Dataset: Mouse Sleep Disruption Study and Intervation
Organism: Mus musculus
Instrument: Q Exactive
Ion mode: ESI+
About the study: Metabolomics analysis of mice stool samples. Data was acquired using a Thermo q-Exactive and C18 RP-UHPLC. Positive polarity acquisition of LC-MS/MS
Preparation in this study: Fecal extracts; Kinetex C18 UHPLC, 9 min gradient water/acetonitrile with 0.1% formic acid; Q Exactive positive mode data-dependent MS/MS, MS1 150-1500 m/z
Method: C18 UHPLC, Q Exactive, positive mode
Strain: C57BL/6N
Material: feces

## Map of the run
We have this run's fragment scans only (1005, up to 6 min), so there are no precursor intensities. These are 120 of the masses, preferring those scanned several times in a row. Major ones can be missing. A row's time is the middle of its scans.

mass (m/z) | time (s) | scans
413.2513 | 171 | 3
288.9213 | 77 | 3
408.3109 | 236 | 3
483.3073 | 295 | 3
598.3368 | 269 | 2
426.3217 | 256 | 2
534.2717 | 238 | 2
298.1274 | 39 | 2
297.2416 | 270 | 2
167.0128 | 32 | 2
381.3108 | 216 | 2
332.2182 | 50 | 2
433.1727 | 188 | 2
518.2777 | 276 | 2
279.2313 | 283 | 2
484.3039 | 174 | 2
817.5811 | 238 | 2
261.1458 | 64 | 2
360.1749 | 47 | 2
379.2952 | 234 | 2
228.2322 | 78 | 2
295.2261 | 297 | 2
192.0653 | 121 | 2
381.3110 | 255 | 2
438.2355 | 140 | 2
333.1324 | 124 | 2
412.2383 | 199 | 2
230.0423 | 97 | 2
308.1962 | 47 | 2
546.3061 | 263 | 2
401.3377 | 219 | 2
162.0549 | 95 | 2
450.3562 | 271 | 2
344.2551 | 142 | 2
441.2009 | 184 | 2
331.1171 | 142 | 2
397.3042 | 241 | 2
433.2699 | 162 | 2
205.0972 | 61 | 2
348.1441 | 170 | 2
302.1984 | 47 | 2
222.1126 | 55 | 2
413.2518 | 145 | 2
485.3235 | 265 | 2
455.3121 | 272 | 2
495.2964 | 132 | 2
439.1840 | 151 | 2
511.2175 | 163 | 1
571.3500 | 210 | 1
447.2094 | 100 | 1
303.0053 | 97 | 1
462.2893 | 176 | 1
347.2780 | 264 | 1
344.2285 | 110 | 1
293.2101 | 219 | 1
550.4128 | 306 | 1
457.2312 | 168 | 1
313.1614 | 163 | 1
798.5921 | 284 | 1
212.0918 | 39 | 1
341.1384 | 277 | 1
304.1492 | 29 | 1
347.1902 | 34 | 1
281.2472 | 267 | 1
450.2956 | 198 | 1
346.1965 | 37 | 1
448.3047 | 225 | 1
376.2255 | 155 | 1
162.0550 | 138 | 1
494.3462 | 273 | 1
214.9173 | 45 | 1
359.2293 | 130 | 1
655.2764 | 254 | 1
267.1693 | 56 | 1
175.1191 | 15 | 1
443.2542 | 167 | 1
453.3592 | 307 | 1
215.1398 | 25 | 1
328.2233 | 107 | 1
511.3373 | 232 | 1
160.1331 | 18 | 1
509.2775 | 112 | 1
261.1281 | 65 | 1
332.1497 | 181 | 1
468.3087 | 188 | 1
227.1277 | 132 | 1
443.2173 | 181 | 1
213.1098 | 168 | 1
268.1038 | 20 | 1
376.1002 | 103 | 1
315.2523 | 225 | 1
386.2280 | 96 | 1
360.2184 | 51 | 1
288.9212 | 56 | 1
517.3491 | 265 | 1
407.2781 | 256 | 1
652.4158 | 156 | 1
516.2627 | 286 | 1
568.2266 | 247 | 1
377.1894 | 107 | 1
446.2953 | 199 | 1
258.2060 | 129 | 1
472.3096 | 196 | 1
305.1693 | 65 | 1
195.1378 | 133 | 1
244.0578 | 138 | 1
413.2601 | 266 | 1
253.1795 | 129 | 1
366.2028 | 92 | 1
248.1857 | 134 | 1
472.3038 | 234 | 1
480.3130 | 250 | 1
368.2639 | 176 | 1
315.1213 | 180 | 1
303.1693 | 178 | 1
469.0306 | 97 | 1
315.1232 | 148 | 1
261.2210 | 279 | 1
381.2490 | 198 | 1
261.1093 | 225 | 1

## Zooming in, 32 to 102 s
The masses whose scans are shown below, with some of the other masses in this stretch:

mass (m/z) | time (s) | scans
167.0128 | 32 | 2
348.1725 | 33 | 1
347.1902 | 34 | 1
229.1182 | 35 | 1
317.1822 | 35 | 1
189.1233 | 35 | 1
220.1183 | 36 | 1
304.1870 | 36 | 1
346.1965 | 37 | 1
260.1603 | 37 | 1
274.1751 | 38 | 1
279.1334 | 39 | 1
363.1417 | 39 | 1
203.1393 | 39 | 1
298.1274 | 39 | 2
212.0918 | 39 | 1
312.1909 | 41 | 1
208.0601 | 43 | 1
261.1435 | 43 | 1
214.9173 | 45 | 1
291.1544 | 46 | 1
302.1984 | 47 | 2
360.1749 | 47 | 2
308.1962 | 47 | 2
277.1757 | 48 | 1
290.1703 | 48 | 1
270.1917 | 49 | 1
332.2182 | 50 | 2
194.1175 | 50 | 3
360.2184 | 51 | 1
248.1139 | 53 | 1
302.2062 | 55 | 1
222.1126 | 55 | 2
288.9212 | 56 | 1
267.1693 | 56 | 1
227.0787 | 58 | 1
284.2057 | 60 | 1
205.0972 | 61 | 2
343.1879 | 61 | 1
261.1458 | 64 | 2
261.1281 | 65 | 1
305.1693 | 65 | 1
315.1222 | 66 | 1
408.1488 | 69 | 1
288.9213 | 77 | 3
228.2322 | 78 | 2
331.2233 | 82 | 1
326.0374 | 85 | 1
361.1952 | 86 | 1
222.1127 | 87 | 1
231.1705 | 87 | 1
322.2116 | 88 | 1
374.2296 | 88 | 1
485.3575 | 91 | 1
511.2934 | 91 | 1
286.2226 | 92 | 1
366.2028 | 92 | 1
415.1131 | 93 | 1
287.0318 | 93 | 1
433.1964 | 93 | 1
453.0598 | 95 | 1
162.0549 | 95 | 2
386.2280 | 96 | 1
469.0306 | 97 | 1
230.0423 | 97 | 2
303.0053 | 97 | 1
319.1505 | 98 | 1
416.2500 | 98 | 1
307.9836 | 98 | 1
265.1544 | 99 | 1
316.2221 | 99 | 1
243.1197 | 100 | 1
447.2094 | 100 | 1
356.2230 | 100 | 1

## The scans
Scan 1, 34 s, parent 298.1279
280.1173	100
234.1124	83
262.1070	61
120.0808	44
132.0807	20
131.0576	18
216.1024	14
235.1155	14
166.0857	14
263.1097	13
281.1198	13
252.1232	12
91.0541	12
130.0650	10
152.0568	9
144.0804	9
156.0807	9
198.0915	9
Ion C14H20NO6+, likely [M+H]+ of C14H19NO6; structure open. (p = 0.96). Class: Carboxylic acids and derivatives.
Peaks: 280.1173 C14H18NO5+ (H2O lost); 262.1070 C14H16NO4+ (2 H2O lost); 252.1232 C13H18NO4+ (CH2O2 lost); 234.1124 C13H16NO3+ (CH2O2 + H2O lost); 216.1024 C13H14NO2+; 198.0915 C13H12NO+; 166.0857 C9H12NO2+; 156.0807 C11H10N+; 144.0804 C10H10N+; 132.0807 C9H10N+; 130.0650 C9H8N+; 120.0808 C8H10N+; 91.0541 C7H7+
Possible structures for C14H19NO6 [M+H]+ (probability): 0.24 O=C(O)C(Cc1ccccc1)NCC1(O)OCC(O)C1O; 0.19 O=C(O)C(Cc1ccccc1)NCC(=O)C(O)C(O)CO; 0.57 something else

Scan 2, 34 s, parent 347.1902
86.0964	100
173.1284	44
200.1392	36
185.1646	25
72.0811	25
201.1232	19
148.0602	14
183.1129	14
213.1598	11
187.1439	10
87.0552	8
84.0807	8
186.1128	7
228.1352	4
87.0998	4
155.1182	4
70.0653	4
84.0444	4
Ion C14H27N4O6+, likely [M+H]+ of C14H26N4O6; structure open. (p = 0.98).
Peaks: 228.1352 C10H18N3O3+; 213.1598 C11H21N2O2+; 201.1232 C9H17N2O3+; 200.1392 C9H18N3O2+; 187.1439 C9H19N2O2+; 186.1128 C9H16NO3+; 185.1646 C10H21N2O+; 183.1129 C9H15N2O2+; 173.1284 C8H17N2O2+; 155.1182 C8H15N2O+; 148.0602 C5H10NO4+; 87.0552 C3H7N2O+; 86.0964 C5H12N+; 84.0807 C5H10N+; 84.0444 C4H6NO+; 72.0811 C4H10N+; 70.0653 C4H8N+

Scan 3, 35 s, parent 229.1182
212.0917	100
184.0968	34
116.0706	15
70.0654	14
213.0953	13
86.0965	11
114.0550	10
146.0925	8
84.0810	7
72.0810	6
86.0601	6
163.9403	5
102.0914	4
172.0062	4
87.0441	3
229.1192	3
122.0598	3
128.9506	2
Ion C10H17N2O4+, likely [M+H]+ of C10H16N2O4; structure open. (p = 0.97).
Peaks: 229.1192 C10H17N2O4+ (precursor); 212.0917 C10H14NO4+ (NH3 lost); 184.0968 C9H14NO3+ (CH3NO lost); 116.0706 C5H10NO2+; 114.0550 C5H8NO2+; 102.0914 C5H12NO+; 86.0965 C5H12N+; 86.0601 C4H8NO+; 84.0810 C5H10N+; 72.0810 C4H10N+; 70.0654 C4H8N+
Possible structures for C10H16N2O4 [M+H]+ (probability): 0.22 NC(=O)CCCC(=O)N1CCCC1C(=O)O (in silico); 0.04 CC(CC(N)=O)C(=O)N1CCCC1C(=O)O; 0.74 something else

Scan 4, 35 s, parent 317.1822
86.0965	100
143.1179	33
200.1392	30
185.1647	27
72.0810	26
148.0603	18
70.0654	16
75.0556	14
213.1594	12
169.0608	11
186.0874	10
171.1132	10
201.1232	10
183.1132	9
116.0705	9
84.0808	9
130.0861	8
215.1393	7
Ion C13H25N4O5+, likely [M+H]+ of C13H24N4O5; structure open. (p = 0.97).
Peaks: 215.1393 C10H19N2O3+; 213.1594 C11H21N2O2+; 201.1232 C9H17N2O3+; 200.1392 C9H18N3O2+; 186.0874 C7H12N3O3+; 185.1647 C10H21N2O+; 183.1132 C9H15N2O2+; 171.1132 C8H15N2O2+; 169.0608 C7H9N2O3+; 148.0603 C5H10NO4+; 143.1179 C7H15N2O+; 130.0861 C6H12NO2+; 116.0705 C5H10NO2+; 86.0965 C5H12N+; 84.0808 C5H10N+; 75.0556 C2H7N2O+; 72.0810 C4H10N+; 70.0654 C4H8N+

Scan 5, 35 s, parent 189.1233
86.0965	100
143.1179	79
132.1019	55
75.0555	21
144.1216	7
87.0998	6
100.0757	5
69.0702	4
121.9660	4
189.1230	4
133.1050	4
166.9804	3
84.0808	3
Ion C8H17N2O3+, likely [M+H]+ of C8H16N2O3; structure open. (p = 0.98).
Peaks: 189.1230 C8H17N2O3+ (precursor); 143.1179 C7H15N2O+ (CH2O2 lost); 132.1019 C6H14NO2+ (C2H3NO lost); 100.0757 C5H10NO+ (C3H7NO2 lost); 86.0965 C5H12N+; 75.0555 C2H7N2O+; 69.0702 C5H9+
Possible structures for C8H16N2O3 [M+H]+ (probability): 0.14 Gly-Ile, CCC(C)C(NC(=O)CN)C(=O)O; 0.07 Gly-Leu, CC(C)CC(NC(=O)CN)C(=O)O; 0.79 something else

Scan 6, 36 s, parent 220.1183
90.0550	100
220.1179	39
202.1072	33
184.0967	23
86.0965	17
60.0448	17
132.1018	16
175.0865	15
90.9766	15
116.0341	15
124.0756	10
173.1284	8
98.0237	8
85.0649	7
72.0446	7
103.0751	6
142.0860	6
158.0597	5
Formula C9H17NO5, ion [M+H]+. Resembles pantothenic acid (CC(C)(CO)C(O)C(=O)NCCC(=O)O) but not peak for peak; possibly an isomer.
Peaks: 220.1179 C9H18NO5+ (precursor); 202.1072 C9H16NO4+ (H2O lost); 184.0967 C9H14NO3+ (2 H2O lost); 142.0860 C7H12NO2+ (C2H6O3 lost); 124.0756 C7H10NO+; 116.0341 C4H6NO3+; 103.0751 C5H11O2+; 98.0237 C4H4NO2+; 90.0550 C3H8NO2+; 86.0965 C5H12N+; 85.0649 C5H9O+; 72.0446 C3H6NO+

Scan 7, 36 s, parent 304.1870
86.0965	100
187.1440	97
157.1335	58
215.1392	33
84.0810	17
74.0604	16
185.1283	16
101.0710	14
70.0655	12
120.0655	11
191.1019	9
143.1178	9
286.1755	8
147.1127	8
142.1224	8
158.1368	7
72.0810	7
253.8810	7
Ion C13H26N3O5+, likely [M+H]+ of C13H25N3O5; structure open. (p = 0.97).
Peaks: 286.1755 C13H24N3O4+ (H2O lost); 215.1392 C10H19N2O3+ (C3H7NO2 lost); 191.1019 C7H15N2O4+; 187.1440 C9H19N2O2+; 185.1283 C9H17N2O2+; 157.1335 C8H17N2O+; 147.1127 C6H15N2O2+; 143.1178 C7H15N2O+; 142.1224 C8H16NO+; 120.0655 C4H10NO3+; 101.0710 C4H9N2O+; 86.0965 C5H12N+; 84.0810 C5H10N+; 74.0604 C3H8NO+; 72.0810 C4H10N+; 70.0655 C4H8N+
Possible structures for C13H25N3O5 [M+H]+ (probability): 0.11 Leu-Ala-Thr, CC(C)CC(N)C(=O)NC(C)C(=O)NC(C(=O)O)C(C)O; 0.89 something else

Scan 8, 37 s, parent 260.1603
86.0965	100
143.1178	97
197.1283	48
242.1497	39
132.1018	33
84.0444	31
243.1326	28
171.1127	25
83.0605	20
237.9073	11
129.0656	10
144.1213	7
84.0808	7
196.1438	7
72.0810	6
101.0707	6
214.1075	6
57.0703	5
Ion C11H22N3O4+, likely [M+H]+ of C11H21N3O4; structure open. (p = 0.98).
Peaks: 243.1326 C11H19N2O4+ (NH3 lost); 242.1497 C11H20N3O3+ (H2O lost); 214.1075 C10H16NO4+ (CH6N2 lost); 197.1283 C10H17N2O2+ (CH5NO2 lost); 196.1438 C10H18N3O+ (CH2O2 + H2O lost); 171.1127 C8H15N2O2+ (C3H7NO2 lost); 143.1178 C7H15N2O+; 132.1018 C6H14NO2+; 129.0656 C5H9N2O2+; 101.0707 C4H9N2O+; 86.0965 C5H12N+; 84.0808 C5H10N+; 84.0444 C4H6NO+; 83.0605 C4H7N2+; 72.0810 C4H10N+; 57.0703 C4H9+
Possible structures for C11H21N3O4 [M+H]+ (probability): 0.13 Gln-Ile, CCC(C)C(NC(=O)C(N)CCC(N)=O)C(=O)O; 0.04 Gln-Leu, CC(C)CC(NC(=O)C(N)CCC(N)=O)C(=O)O; 0.83 something else

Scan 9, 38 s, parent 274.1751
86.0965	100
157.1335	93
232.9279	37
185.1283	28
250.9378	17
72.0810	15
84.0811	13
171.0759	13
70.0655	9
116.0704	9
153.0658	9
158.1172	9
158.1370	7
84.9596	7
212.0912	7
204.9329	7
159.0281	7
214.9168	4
Ion C12H24N3O4+, likely [M+H]+ of C12H23N3O4; structure open. (p = 0.96). Class: Polypeptides.
Peaks: 185.1283 C9H17N2O2+ (C3H7NO2 lost); 171.0759 C7H11N2O3+; 158.1172 C8H16NO2+; 157.1335 C8H17N2O+; 116.0704 C5H10NO2+; 86.0965 C5H12N+; 84.0811 C5H10N+; 72.0810 C4H10N+; 70.0655 C4H8N+
Possible structures for C12H23N3O4 [M+H]+ (probability): 0.27 Leu-Ala-Ala, CC(C)CC(N)C(=O)NC(C)C(=O)NC(C)C(=O)O; 0.11 Ile-Ala-Ala, CCC(C)C(N)C(=O)NC(C)C(=O)NC(C)C(=O)O; 0.06 Ala-Ile-Ala, CCC(C)C(NC(=O)C(C)N)C(=O)NC(C)C(=O)O; 0.04 Ala-Leu-Ala, CC(C)CC(NC(=O)C(C)N)C(=O)NC(C)C(=O)O; 0.52 something else

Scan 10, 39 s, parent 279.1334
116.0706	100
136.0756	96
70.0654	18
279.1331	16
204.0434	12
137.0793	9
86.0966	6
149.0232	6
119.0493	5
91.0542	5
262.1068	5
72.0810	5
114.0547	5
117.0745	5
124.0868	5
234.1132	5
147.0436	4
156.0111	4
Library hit: tyrosyl-proline; C14H18N2O4; [M+H]+; NC(Cc1ccc(O)cc1)C(=O)N1CCCC1C(=O)O.
Peaks: 279.1331 C14H19N2O4+ (precursor); 262.1068 C14H16NO4+ (NH3 lost); 234.1132 C13H16NO3+ (CH3NO lost); 149.0232 C8H5O3+; 147.0436 C9H7O2+; 136.0756 C8H10NO+ tyrosine immonium; 119.0493 C8H7O+; 116.0706 C5H10NO2+ (*N1CCCC1C(=O)O); 114.0547 C5H8NO2+ (*N1CCCC1C(=O)O); 91.0542 C7H7+ benzyl/tropylium; 86.0966 C5H12N+; 72.0810 C4H10N+; 70.0654 C4H8N+ pyrrolinium (proline/pyrrolidine immonium)

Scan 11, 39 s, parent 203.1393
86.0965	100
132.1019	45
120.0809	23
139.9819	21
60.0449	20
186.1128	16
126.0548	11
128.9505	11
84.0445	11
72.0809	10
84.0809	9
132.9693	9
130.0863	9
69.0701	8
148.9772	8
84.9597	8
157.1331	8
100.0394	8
Ion C9H19N2O3+, likely [M+H]+ of C9H18N2O3; structure open. (p = 0.92).
Peaks: 186.1128 C9H16NO3+ (NH3 lost); 157.1331 C8H17N2O+ (CH2O2 lost); 132.1019 C6H14NO2+ (C3H5NO lost); 130.0863 C6H12NO2+ (C3H7NO lost); 126.0548 C6H8NO2+; 120.0809 C8H10N+; 100.0394 C4H6NO2+; 86.0965 C5H12N+; 84.0809 C5H10N+; 84.0445 C4H6NO+; 72.0809 C4H10N+; 69.0701 C5H9+; 60.0449 C2H6NO+
Possible structures for C9H18N2O3 [M+H]+ (probability): 0.13 Ala-Ile, CCC(C)C(NC(=O)C(C)N)C(=O)O; 0.04 Ala-Leu, CC(C)CC(NC(=O)C(C)N)C(=O)O; 0.83 something else

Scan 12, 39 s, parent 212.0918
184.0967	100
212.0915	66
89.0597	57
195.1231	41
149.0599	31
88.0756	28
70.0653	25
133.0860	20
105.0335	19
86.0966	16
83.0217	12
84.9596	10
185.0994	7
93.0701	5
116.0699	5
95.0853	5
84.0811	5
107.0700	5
Comes out with scan 3, and the two masses fit one molecule, C10H16N2O4, as [M+H]+ there and [M+H-NH3]+ here. That would make the ion C10H14NO4+.
Peaks: 212.0915 C10H14NO4+ (precursor); 184.0967 C9H14NO3+ (CO lost); 149.0599 C9H9O2+ (CH5NO2 lost); 107.0700 C4H11O3+; 105.0335 C7H5O+; 95.0853 C7H11+; 93.0701 C7H9+; 89.0597 C4H9O2+

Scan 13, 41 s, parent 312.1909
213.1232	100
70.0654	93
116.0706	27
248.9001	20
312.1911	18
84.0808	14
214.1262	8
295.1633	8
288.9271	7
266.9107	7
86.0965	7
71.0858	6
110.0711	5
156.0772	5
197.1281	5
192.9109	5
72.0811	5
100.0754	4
Ion C15H26N3O4+, likely [M+H]+ of C15H25N3O4; structure open. (p = 0.95).
Peaks: 312.1911 C15H26N3O4+ (precursor); 213.1232 C10H17N2O3+ (C5H9NO lost); 197.1281 C10H17N2O2+; 156.0772 C6H10N3O2+; 116.0706 C5H10NO2+; 110.0711 C5H8N3+; 100.0754 C5H10NO+; 86.0965 C5H12N+; 84.0808 C5H10N+; 72.0811 C4H10N+; 71.0858 C5H11+; 70.0654 C4H8N+
Possible structures for C15H25N3O4 [M+H]+ (probability): 0.16 NCCCCC(=O)N1CCCC1C(=O)N1CCCC1C(=O)O (in silico); 0.08 Val-pro-pro, CC(C)C(N)C(=O)N1CCCC1C(=O)N1CCCC1C(=O)O; 0.76 something else

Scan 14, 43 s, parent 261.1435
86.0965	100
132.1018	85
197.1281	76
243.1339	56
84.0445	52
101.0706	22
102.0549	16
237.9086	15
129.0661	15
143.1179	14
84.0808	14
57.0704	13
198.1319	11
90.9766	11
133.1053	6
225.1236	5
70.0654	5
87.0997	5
Ion C11H21N2O5+, likely [M+H]+ of C11H20N2O5; structure open. (p = 0.99).
Peaks: 243.1339 C11H19N2O4+ (H2O lost); 225.1236 C11H17N2O3+ (2 H2O lost); 197.1281 C10H17N2O2+ (CH2O2 + H2O lost); 143.1179 C7H15N2O+; 132.1018 C6H14NO2+; 129.0661 C5H9N2O2+; 102.0549 C4H8NO2+; 101.0706 C4H9N2O+; 86.0965 C5H12N+; 84.0808 C5H10N+; 84.0445 C4H6NO+; 70.0654 C4H8N+; 57.0704 C4H9+
Possible structures for C11H20N2O5 [M+H]+ (probability): 0.19 Glu-Leu, CC(C)CC(NC(=O)C(N)CCC(=O)O)C(=O)O; 0.10 glutamylisoleucine, CCC(C)C(NC(=O)C(N)CCC(=O)O)C(=O)O; 0.71 something else

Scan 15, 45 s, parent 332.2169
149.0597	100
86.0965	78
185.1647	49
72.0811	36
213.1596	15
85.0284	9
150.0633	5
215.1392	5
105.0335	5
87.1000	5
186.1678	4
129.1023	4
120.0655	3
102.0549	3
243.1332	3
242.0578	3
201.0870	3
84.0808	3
Ion C15H30N3O5+, likely [M+H]+ of C15H29N3O5; structure open. (p = 0.99).
Peaks: 215.1392 C10H19N2O3+; 213.1596 C11H21N2O2+; 185.1647 C10H21N2O+; 149.0597 C9H9O2+; 105.0335 C7H5O+; 86.0965 C5H12N+; 85.0284 C4H5O2+; 72.0811 C4H10N+

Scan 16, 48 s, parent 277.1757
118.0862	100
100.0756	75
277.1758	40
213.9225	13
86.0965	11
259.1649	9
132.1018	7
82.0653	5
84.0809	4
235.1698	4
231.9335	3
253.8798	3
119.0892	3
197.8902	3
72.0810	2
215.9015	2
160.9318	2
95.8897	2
Ion C12H25N2O5+, likely [M+H]+ of C12H24N2O5; structure open. (p = 0.97).
Peaks: 277.1758 C12H25N2O5+ (precursor); 259.1649 C12H23N2O4+ (H2O lost); 132.1018 C6H14NO2+; 118.0862 C5H12NO2+; 100.0756 C5H10NO+; 86.0965 C5H12N+; 82.0653 C5H8N+

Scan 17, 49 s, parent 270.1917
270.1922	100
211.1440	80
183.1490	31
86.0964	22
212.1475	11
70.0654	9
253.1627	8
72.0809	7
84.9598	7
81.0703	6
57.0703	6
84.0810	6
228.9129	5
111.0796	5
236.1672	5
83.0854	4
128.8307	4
Ion C12H24N5O2+, likely [M+H]+ of C12H23N5O2; structure open. (p = 0.89).
Peaks: 270.1922 C12H24N5O2+ (precursor); 211.1440 C11H19N2O2+ (CH5N3 lost); 183.1490 C10H19N2O+ (C2H5N3O lost); 111.0796 C7H11O+; 86.0964 C5H12N+; 84.0810 C5H10N+; 83.0854 C6H11+; 81.0703 C6H9+; 72.0809 C4H10N+; 70.0654 C4H8N+; 57.0703 C4H9+
Possible structures for C12H23N5O2 [M+H]+ (probability): 0.48 cyclo(L-Leu-Arg), CC(C)CC1NC(=O)C(CCCNC(=N)N)NC1=O; 0.05 CCC(C)C1NC(=O)C(CCCNC(=N)N)NC1=O (in silico); 0.47 something else

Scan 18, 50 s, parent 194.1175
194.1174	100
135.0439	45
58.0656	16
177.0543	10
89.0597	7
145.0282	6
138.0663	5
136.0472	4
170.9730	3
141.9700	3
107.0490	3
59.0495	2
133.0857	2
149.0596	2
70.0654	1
Ion formula C11H16NO2+; adduct and structure open. (p = 1.00).
Peaks: 194.1174 C11H16NO2+ (precursor); 135.0439 C8H7O2+ (C3H9N lost); 107.0490 C7H7O+ (C4H9NO lost); 59.0495 C3H7O+; 58.0656 C3H8N+
Possible structures for C11H16NO2 [M]+ (probability): 0.15 (4-carboxyphenyl)methyl-trimethylazanium, C[N+](C)(C)Cc1ccc(C(=O)O)cc1; 0.85 something else

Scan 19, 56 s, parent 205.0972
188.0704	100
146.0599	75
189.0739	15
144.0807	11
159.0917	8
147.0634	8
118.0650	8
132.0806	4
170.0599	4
Putatively Tryptophan (C11H12N2O2, [M+H]+): C(N)(Cc1c[nH]c2ccccc12)C(=O)O Ambiguous: O=C(O)CNCc1c[nH]c2ccccc12 fits too.
Peaks: 188.0704 C11H10NO2+ (NH3 lost); 170.0599 C11H8NO+ (H2O + NH3 lost); 159.0917 C10H11N2+ (CH2O2 lost); 146.0599 C9H8NO+ (C2H5NO lost); 144.0807 C10H10N+ (CH3NO2 lost); 132.0806 C9H10N+ (C2H3NO2 lost); 118.0650 C8H8N+ (C3H5NO2 lost)

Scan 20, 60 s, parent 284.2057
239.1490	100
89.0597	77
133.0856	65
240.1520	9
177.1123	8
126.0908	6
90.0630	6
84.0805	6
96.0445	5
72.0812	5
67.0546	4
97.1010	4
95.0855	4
Ion C12H30NO6+, likely [M+NH4]+ of C12H26O6; structure open. (p = 0.91). Class: Organooxygen compounds.
Peaks: 239.1490 C10H23O6+ (C2H7N lost); 133.0856 C6H13O3+; 97.1010 C7H13+; 89.0597 C4H9O2+; 67.0546 C5H7+
Possible structures for C12H26O6 [M+NH4]+ (probability): 0.54 3,6,9,12,15-Pentaoxaheptadecan-1-ol, CCOCCOCCOCCOCCOCCO; 0.46 something else

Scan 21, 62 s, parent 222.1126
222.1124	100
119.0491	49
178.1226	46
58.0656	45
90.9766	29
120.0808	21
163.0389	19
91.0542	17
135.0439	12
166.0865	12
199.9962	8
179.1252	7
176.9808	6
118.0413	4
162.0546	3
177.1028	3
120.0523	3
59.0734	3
Ion formula C12H16NO3+; adduct and structure open. (p = 1.00).
Peaks: 222.1124 C12H16NO3+ (precursor); 178.1226 C11H16NO+ (CO2 lost); 166.0865 C9H12NO2+ (C3H4O lost); 163.0389 C9H7O3+ (C3H9N lost); 162.0546 C9H8NO2+ (C3H8O lost); 135.0439 C8H7O2+ (C4H9NO lost); 120.0808 C8H10N+; 119.0491 C8H7O+; 91.0542 C7H7+; 58.0656 C3H8N+
Possible structures for C12H16NO3 [M]+ (probability): 0.09 C[N+](C)(C)CC(=O)c1ccc(C(=O)O)cc1 (in silico); 0.07 C[N+](C)(C)C(C(=O)O)C(=O)c1ccccc1 (in silico); 0.84 something else

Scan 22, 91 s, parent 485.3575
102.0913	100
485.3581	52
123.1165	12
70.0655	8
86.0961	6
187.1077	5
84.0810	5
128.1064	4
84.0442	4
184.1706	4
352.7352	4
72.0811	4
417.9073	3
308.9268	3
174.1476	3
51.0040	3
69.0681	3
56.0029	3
[M+H]+ of C26H48N2O6; best candidate, uncertain: CC1(C)CC(OC(=O)CCC(=O)OC2CC(C)(C)N(CCO)C(C)(C)C2)CC(C)(C)N1CCO. (p = 0.69).
Peaks: 485.3581 C26H49N2O6+ (precursor); 187.1077 C8H15N2O3+; 128.1064 C7H14NO+; 123.1165 C9H15+; 102.0913 C5H12NO+; 86.0961 C5H12N+; 84.0810 C5H10N+; 84.0442 C4H6NO+; 70.0655 C4H8N+
Possible structures for C26H48N2O6 [M+H]+ (probability): 0.69 CC1(C)CC(OC(=O)CCC(=O)OC2CC(C)(C)N(CCO)C(C)(C)C2)CC(C)(C)N1CCO; 0.04 CCON1C(C)(C)CC(OC(=O)CCC(=O)OC2CC(C)(C)N(OCC)C(C)(C)C2)CC1(C)C; 0.27 something else

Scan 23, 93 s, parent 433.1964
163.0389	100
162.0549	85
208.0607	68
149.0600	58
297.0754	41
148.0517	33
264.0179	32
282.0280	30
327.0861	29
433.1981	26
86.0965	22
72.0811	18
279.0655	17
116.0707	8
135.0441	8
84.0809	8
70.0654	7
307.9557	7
Fragments with one fitting formula: 116.0707 C5H10NO2+, 86.0965 C5H12N+, 84.0809 C5H10N+, 72.0811 C4H10N+, 70.0654 C4H8N+. Possible markers: 86.0965 (leucine or isoleucine immonium). No formula scored well. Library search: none.

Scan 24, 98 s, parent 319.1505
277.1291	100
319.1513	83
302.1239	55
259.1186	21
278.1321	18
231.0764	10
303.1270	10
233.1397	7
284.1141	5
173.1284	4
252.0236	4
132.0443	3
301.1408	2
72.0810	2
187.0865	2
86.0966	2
Best ion formula, uncertain: C14H19N6O3+. (p = 0.77).
Peaks: 319.1513 C14H19N6O3+ (precursor); 302.1239 C14H16N5O3+ (NH3 lost); 284.1141 C14H14N5O2+ (H2O + NH3 lost); 277.1291 C13H17N4O3+ (CH2N2 lost); 259.1186 C13H15N4O2+ (CH4N2O lost); 233.1397 C12H17N4O+ (C2H2N2O2 lost); 231.0764 C12H11N2O3+ (C2H8N4 lost)

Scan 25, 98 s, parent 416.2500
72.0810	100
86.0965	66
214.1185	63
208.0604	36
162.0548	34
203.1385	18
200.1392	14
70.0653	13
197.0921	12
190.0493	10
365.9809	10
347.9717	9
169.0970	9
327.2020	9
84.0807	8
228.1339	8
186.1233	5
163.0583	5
Best ion formula, uncertain: C18H34N5O6+. (p = 0.80).
Peaks: 327.2020 C15H27N4O4+ (C3H7NO2 lost); 228.1339 C10H18N3O3+; 214.1185 C9H16N3O3+; 208.0604 C10H10NO4+; 203.1385 C9H19N2O3+; 200.1392 C9H18N3O2+; 197.0921 C9H13N2O3+; 190.0493 C10H8NO3+; 186.1233 C8H16N3O2+; 169.0970 C8H13N2O2+; 162.0548 C9H8NO2+; 86.0965 C5H12N+; 84.0807 C5H10N+; 72.0810 C4H10N+; 70.0653 C4H8N+

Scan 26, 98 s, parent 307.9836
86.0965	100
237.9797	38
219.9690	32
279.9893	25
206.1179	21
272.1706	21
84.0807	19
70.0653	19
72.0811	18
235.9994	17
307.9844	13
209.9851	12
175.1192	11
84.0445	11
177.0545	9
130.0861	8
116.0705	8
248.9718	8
Reads as iron adduct ion (FeC11H10NO6+). (p = 0.86)

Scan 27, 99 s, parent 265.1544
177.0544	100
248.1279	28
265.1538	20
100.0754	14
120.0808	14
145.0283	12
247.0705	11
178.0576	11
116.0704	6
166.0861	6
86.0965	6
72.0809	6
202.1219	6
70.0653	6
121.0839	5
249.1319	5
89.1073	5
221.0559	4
[M+H]+ of C14H20N2O3; best candidate, uncertain: 2-(5-aminopentanoylamino)-3-phenylpropanoic acid, NCCCCC(=O)NC(Cc1ccccc1)C(=O)O. (p = 0.55).
Peaks: 265.1538 C14H21N2O3+ (precursor); 248.1279 C14H18NO3+ (NH3 lost); 202.1219 C13H16NO+ (CH5NO2 lost); 177.0544 C10H9O3+ (C4H12N2 lost); 166.0861 C9H12NO2+ (C5H9NO lost); 145.0283 C9H5O2+; 120.0808 C8H10N+; 116.0704 C5H10NO2+; 100.0754 C5H10NO+; 89.1073 C4H13N2+; 86.0965 C5H12N+; 72.0809 C4H10N+; 70.0653 C4H8N+
Possible structures for C14H20N2O3 [M+H]+ (probability): 0.55 2-(5-aminopentanoylamino)-3-phenylpropanoic acid, NCCCCC(=O)NC(Cc1ccccc1)C(=O)O; 0.45 something else

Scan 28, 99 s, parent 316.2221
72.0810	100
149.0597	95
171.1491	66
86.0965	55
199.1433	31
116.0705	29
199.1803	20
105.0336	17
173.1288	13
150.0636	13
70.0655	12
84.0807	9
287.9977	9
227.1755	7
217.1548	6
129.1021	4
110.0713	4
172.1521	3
Tentatively CC(C)C(N)C(=O)NC(C(=O)NC(C(=O)O)C(C)C)C(C)C or a related isomer (C15H29N3O4, [M+H]+). (p = 0.67).
Peaks: 227.1755 C12H23N2O2+ (C3H7NO2 lost); 217.1548 C10H21N2O3+ (C5H9NO lost); 199.1803 C11H23N2O+; 199.1433 C10H19N2O2+; 173.1288 C8H17N2O2+; 171.1491 C9H19N2O+; 149.0597 C9H9O2+; 129.1021 C6H13N2O+; 116.0705 C5H10NO2+; 110.0713 C5H8N3+; 105.0336 C7H5O+; 86.0965 C5H12N+; 84.0807 C5H10N+; 72.0810 C4H10N+; 70.0655 C4H8N+

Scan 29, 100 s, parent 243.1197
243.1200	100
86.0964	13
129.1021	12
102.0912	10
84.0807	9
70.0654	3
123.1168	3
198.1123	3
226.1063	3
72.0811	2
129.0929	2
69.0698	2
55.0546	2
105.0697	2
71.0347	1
Fragments with one fitting formula: 105.0697 C8H9+, 86.0964 C5H12N+, 84.0807 C5H10N+, 69.0698 C5H9+, 55.0546 C4H7+. Possible markers: 86.0964 (leucine or isoleucine immonium), 84.0807 (lysine or pipecolate immonium). No formula scored well. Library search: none.

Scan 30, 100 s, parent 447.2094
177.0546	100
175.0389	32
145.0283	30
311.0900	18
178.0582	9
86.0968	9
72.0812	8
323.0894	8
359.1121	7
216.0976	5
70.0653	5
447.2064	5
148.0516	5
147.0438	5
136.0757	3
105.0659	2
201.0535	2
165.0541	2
Best ion formula, uncertain: C18H31N4O9+. A better scan would help confirm this. (p = 0.65).
Peaks: 447.2064 C18H31N4O9+ (precursor); 216.0976 C8H14N3O4+; 177.0546 C10H9O3+; 175.0389 C10H7O3+; 147.0438 C9H7O2+; 145.0283 C9H5O2+; 86.0968 C5H12N+; 72.0812 C4H10N+; 70.0653 C4H8N+

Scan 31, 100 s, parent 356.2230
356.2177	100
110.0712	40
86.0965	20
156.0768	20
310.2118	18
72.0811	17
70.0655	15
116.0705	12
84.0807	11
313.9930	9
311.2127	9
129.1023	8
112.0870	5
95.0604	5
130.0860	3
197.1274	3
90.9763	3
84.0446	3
Fragments with one fitting formula: 129.1023 C6H13N2O+, 116.0705 C5H10NO2+, 110.0712 C5H8N3+, 95.0604 C5H7N2+, 86.0965 C5H12N+, 84.0807 C5H10N+, 84.0446 C4H6NO+, 72.0811 C4H10N+, 70.0655 C4H8N+. Possible markers: 110.0712 (histidine immonium), 86.0965 (leucine or isoleucine immonium), 84.0807 (lysine or pipecolate immonium). No formula scored well. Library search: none.

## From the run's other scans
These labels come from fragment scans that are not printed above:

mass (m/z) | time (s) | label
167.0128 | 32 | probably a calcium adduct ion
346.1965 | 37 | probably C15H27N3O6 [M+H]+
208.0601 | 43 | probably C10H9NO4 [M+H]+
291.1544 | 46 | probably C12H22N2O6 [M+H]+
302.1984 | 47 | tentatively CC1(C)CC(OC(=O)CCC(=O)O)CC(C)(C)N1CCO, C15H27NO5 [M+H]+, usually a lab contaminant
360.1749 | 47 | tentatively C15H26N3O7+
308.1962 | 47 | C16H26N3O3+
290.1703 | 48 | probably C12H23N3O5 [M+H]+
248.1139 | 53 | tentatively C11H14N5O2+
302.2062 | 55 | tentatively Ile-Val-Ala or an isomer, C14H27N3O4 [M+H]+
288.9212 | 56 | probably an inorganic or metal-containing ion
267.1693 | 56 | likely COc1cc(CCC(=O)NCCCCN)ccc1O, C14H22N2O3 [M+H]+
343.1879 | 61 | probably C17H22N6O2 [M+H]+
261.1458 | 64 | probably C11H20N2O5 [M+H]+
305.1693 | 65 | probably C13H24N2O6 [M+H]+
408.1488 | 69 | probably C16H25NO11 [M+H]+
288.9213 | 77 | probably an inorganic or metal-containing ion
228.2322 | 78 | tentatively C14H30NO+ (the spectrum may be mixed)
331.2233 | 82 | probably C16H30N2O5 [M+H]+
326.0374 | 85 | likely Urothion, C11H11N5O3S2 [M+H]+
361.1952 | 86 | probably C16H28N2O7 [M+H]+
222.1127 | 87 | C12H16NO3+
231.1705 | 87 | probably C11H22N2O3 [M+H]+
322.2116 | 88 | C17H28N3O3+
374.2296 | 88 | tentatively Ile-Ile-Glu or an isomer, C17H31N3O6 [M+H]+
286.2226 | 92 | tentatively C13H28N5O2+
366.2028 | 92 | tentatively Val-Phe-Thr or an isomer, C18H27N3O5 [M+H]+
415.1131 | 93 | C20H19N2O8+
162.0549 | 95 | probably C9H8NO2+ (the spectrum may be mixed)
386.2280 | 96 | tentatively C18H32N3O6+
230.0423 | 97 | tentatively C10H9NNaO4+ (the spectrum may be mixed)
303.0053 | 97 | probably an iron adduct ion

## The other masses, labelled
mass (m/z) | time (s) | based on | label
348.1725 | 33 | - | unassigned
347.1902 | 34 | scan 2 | probably C14H26N4O6 [M+H]+
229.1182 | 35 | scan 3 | probably C10H16N2O4 [M+H]+
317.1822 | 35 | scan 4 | probably C13H24N4O5 [M+H]+
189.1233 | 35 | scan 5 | probably C8H16N2O3 [M+H]+
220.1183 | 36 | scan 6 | tentatively pantothenic acid or an isomer, C9H17NO5 [M+H]+
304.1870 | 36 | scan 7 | probably C13H25N3O5 [M+H]+
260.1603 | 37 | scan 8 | probably C11H21N3O4 [M+H]+
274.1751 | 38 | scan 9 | probably C12H23N3O4 [M+H]+
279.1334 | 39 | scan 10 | putatively tyrosyl-proline, C14H18N2O4 [M+H]+
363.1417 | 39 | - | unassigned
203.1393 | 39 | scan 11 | probably C9H18N2O3 [M+H]+
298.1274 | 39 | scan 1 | probably C14H19NO6 [M+H]+
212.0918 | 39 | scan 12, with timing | probably [M+H-NH3]+ of the molecule that gives 229.1182 (C10H16N2O4)
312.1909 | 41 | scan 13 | probably C15H25N3O4 [M+H]+
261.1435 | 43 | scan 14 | probably C11H20N2O5 [M+H]+
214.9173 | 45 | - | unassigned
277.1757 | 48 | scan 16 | probably C12H24N2O5 [M+H]+
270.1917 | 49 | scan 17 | probably C12H23N5O2 [M+H]+
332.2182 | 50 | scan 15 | probably C15H29N3O5 [M+H]+
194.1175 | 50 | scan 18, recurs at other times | C11H16NO2+ (perhaps background, or a peak's tail)
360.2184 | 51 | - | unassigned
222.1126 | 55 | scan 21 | C12H16NO3+
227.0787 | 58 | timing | probably [M+Na]+ of the molecule that gives 205.0972 (putatively Tryptophan or an isomer)
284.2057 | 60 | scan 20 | probably C12H26O6 [M+NH4]+
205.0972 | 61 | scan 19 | putatively Tryptophan or an isomer, C11H12N2O2 [M+H]+
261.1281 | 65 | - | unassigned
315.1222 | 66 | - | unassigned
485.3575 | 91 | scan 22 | tentatively CC1(C)CC(OC(=O)CCC(=O)OC2CC(C)(C)N(CCO)C(C)(C)C2)CC(C)(C)N1CCO, C26H48N2O6 [M+H]+, usually a lab contaminant
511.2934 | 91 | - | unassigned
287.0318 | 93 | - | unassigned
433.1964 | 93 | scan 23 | unassigned
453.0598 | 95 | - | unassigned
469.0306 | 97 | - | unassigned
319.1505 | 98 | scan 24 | tentatively C14H19N6O3+
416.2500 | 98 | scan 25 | tentatively C18H34N5O6+
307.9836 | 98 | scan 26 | probably an iron adduct ion
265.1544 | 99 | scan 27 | tentatively 2-(5-aminopentanoylamino)-3-phenylpropanoic acid, C14H20N2O3 [M+H]+
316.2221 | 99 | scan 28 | tentatively CC(C)C(N)C(=O)NC(C(=O)NC(C(=O)O)C(C)C)C(C)C or an isomer, C15H29N3O4 [M+H]+
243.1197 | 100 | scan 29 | unassigned
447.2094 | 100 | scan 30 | tentatively C18H31N4O9+
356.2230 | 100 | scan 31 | unassigned

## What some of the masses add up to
- At 35 s, 2 masses probably come from one molecule, C10H16N2O4: 229.1182 [M+H]+ and 212.0918 [M+H-NH3]+.
- At 61 s, 2 masses probably come from one molecule, putatively Tryptophan or an isomer (C11H12N2O2): 205.0972 [M+H]+ and 227.0787 [M+Na]+.